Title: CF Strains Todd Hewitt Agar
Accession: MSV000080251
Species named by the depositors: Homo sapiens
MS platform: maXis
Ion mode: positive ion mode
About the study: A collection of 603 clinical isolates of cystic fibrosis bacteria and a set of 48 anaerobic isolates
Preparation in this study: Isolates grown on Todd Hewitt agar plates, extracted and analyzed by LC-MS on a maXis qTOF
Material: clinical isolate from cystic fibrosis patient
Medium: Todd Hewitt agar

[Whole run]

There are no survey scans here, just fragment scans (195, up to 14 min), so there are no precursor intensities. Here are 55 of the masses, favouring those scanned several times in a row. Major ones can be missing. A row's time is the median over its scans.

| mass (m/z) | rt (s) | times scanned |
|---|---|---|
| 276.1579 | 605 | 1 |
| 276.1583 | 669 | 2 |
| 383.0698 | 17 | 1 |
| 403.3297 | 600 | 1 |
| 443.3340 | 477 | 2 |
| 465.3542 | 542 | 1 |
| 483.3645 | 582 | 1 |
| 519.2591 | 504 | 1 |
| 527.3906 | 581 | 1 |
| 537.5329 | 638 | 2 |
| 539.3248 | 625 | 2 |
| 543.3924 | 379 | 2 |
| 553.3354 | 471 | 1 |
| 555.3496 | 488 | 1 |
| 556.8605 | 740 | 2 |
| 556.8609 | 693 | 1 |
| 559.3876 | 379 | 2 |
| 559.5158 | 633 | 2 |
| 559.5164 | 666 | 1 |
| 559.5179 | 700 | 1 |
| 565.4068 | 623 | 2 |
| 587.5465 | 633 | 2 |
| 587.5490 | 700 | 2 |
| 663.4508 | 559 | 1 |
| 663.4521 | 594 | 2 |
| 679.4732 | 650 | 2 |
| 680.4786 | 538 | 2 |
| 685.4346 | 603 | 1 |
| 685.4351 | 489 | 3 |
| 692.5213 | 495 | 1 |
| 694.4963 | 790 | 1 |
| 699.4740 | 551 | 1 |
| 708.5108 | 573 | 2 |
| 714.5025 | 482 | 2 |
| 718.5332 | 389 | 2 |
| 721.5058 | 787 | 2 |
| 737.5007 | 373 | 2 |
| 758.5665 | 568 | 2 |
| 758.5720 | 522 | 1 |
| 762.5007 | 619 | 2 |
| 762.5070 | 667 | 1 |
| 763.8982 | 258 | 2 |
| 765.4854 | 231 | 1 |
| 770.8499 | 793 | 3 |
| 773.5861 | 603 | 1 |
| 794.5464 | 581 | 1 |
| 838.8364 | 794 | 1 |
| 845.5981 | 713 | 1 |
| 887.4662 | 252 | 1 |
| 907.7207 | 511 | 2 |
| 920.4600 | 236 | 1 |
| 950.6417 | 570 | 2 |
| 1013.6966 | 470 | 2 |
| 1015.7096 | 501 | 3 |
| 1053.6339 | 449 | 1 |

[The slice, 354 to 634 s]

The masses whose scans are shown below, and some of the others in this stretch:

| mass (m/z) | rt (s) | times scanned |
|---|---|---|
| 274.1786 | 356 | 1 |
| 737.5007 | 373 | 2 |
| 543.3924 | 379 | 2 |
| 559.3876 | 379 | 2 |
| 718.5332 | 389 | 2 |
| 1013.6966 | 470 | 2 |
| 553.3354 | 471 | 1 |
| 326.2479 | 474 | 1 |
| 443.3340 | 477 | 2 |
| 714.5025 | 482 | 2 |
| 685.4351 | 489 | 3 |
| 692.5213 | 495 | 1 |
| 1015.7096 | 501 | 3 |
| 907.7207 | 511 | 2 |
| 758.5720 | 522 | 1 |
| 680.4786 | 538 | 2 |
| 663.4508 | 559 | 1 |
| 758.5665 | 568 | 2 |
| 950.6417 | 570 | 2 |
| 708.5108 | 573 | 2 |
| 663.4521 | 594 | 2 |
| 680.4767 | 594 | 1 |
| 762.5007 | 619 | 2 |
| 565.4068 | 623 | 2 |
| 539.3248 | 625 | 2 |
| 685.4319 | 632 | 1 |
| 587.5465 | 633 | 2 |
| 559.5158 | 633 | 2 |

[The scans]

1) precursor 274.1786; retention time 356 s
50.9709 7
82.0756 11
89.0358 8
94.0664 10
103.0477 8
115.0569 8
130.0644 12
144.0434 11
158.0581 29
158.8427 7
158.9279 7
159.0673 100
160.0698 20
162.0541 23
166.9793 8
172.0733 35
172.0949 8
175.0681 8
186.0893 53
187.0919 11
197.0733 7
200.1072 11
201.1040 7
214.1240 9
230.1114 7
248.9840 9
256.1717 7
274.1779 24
C17H24NO2+; most likely C17H23NO2 as [M+H]+. No structure assigned. Likely class: Quinolines and derivatives.
Structure candidates for C17H23NO2 [M+H]+, most likely first: 2-heptyl-1-methoxy-4(1H)-quinolinone, CCCCCCCc1cc(=O)c2ccccc2n1OC (0.08); 2-(8-hydroxyoctyl)-1H-quinolin-4-one, O=c1cc(CCCCCCCCO)[nH]c2ccccc12 (0.06); other (0.86)

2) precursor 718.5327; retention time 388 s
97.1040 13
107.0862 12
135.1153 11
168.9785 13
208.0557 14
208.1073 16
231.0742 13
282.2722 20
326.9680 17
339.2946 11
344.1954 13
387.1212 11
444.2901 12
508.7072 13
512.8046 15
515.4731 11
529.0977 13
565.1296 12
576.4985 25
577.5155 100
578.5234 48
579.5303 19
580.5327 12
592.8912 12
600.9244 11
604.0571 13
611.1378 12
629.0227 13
Tentatively the lipid PE 34:1 (C39H76NO8P, [M+H]+).

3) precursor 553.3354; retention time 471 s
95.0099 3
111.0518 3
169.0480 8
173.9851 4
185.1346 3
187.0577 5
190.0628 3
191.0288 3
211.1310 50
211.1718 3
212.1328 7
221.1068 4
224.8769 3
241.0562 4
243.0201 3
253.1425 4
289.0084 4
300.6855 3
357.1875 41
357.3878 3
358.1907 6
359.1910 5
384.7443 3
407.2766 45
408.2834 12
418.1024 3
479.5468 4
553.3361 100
C28H50NaO9+; most likely C28H50O9 as [M+Na]+. No structure assigned. Likely class: Fatty Acyls.
Structure candidates for C28H50O9 [M+Na]+, most likely first: CCCCCCC=CCC(CC(=O)OC(CCCCCCC)CC(=O)O)OC1OC(C)C(O)C(O)C1O (0.12); CCCCCCCC=CC(CC(=O)O)OC(=O)CC(CCCCCCC)OC1OC(C)C(O)C(O)C1O (in silico) (0.11); other (0.77)

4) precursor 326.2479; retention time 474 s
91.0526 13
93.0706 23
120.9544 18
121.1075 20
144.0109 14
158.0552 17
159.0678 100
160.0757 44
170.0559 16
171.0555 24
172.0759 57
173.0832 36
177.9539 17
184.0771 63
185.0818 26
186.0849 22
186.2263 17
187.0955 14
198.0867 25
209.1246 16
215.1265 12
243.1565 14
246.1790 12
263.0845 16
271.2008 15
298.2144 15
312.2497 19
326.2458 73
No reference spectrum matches. No formula scored well. Neutral losses: C2H4 to 298.2144. Fragments with one fitting formula: 93.0706 C7H9+.

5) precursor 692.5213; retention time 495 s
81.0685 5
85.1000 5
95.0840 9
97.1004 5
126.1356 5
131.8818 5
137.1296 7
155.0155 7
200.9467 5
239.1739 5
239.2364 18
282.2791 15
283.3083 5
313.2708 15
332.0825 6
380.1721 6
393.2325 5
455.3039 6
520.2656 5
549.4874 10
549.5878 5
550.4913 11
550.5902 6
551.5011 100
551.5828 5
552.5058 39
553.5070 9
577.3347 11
PE 32:0, C37H74NO8P, [M+H]+; phosphatidylethanolamine by its class-specific fragments.

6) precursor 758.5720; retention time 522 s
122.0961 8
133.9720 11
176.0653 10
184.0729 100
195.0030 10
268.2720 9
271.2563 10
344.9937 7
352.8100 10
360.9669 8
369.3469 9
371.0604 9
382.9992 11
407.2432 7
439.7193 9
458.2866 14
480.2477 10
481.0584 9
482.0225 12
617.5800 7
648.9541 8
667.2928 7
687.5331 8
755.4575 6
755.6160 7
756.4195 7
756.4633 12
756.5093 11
Lipid: PC 34:2 (C42H80NO8P, [M+H]+).

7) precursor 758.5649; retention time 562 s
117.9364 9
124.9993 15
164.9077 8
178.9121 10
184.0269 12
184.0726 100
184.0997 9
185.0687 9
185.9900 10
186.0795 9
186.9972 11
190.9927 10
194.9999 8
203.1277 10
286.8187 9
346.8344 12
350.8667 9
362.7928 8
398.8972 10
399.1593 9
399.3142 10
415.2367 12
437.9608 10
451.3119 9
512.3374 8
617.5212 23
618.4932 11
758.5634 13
Lipid: PC 34:2 (C42H80NO8P, [M+H]+).

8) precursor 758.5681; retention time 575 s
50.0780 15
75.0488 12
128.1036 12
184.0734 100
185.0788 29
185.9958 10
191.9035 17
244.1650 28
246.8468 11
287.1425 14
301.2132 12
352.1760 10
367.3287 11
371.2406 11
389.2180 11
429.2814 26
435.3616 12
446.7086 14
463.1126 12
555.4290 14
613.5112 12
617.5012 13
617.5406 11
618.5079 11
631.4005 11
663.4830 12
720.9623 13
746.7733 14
[M+H]+ of PC 34:2, C42H80NO8P (rule-based lipid annotation). Only the total of carbons and double bonds is known.

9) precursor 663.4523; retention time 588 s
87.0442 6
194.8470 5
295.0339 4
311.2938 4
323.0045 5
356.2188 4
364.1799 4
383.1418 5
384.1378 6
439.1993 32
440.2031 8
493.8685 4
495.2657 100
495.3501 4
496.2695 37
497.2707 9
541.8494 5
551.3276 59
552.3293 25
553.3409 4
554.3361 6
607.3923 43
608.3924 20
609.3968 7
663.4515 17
Formula C42H63O4P, ion [M+H]+. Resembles Tris(2,4-di-tert-butylphenyl)phosphate (CC(C)(C)c1ccc(OP(=O)(Oc2ccc(C(C)(C)C)cc2C(C)(C)C)Oc2ccc(C(C)(C)C)cc2C(C)(C)C)c(C(C)(C)C)c1) but not peak for peak; possibly an isomer. Compound class: Organic acids and derivatives / Organic phosphoric acids and derivatives.

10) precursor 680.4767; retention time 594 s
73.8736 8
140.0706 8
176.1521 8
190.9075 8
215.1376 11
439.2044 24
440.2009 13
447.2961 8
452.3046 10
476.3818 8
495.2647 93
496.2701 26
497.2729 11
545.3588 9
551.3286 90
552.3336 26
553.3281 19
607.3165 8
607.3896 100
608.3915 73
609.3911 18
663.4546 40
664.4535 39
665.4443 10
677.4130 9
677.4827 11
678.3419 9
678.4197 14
Appears at about the same time as scan 9, and together they fit one molecule, C42H63O4P, as [M+H]+ there and [M+NH4]+ here. [M+NH4]+ of C42H63O4P; probably Tris(2,4-di-tert-butylphenyl)phosphate, CC(C)(C)c1ccc(OP(=O)(Oc2ccc(C(C)(C)C)cc2C(C)(C)C)Oc2ccc(C(C)(C)C)cc2C(C)(C)C)c(C(C)(C)C)c1 or a near isomer. Likely class: Organic phosphoric acids and derivatives.
Structure candidates for C42H63O4P [M+NH4]+, most likely first: Tris(2,4-di-tert-butylphenyl)phosphate, CC(C)(C)c1ccc(OP(=O)(Oc2ccc(C(C)(C)C)cc2C(C)(C)C)Oc2ccc(C(C)(C)C)cc2C(C)(C)C)c(C(C)(C)C)c1 (0.41); other (0.59)

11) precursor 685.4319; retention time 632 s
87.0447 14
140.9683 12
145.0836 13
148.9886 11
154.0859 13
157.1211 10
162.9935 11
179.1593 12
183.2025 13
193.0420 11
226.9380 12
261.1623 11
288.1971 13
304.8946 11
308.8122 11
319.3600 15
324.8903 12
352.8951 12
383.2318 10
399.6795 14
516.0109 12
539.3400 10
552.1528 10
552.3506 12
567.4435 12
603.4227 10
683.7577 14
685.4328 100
Ion formula probably C42H63NaO4P+. This ion alone may not settle the call.

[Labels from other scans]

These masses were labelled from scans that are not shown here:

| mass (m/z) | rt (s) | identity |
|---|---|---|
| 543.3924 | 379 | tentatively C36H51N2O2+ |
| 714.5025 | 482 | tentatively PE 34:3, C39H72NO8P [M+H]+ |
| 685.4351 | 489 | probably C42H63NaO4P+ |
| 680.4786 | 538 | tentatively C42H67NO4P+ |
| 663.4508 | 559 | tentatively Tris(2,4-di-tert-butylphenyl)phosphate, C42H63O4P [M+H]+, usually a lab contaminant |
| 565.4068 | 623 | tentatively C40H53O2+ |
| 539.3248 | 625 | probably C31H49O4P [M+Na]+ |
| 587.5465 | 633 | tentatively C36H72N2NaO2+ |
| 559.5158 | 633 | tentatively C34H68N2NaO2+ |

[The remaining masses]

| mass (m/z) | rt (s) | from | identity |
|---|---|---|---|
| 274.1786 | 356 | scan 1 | probably C17H23NO2 [M+H]+ |
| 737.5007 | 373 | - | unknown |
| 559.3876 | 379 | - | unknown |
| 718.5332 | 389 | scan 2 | tentatively PE 34:1, C39H76NO8P [M+H]+ |
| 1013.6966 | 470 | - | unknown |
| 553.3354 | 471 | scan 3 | probably C28H50O9 [M+Na]+ |
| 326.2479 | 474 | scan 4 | unknown |
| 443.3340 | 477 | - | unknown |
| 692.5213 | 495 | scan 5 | PE 32:0, C37H74NO8P [M+H]+ |
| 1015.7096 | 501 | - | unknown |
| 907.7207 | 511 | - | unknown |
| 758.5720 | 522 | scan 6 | PC 34:2, C42H80NO8P [M+H]+ |
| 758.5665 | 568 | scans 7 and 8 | PC 34:2, C42H80NO8P [M+H]+ |
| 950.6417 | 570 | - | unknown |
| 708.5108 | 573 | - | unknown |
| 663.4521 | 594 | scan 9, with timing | probably [M+H]+ of the molecule that gives 680.4767 (likely Tris(2,4-di-tert-butylphenyl)phosphate or an isomer), usually a lab contaminant |
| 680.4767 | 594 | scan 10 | likely Tris(2,4-di-tert-butylphenyl)phosphate or an isomer, C42H63O4P [M+NH4]+, usually a lab contaminant |
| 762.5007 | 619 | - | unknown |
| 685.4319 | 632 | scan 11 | tentatively C42H63NaO4P+ |

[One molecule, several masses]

- At 594 s, 2 masses probably come from one molecule, likely Tris(2,4-di-tert-butylphenyl)phosphate or an isomer (C42H63O4P), usually a lab contaminant: 680.4767 [M+NH4]+ and 663.4521 [M+H]+.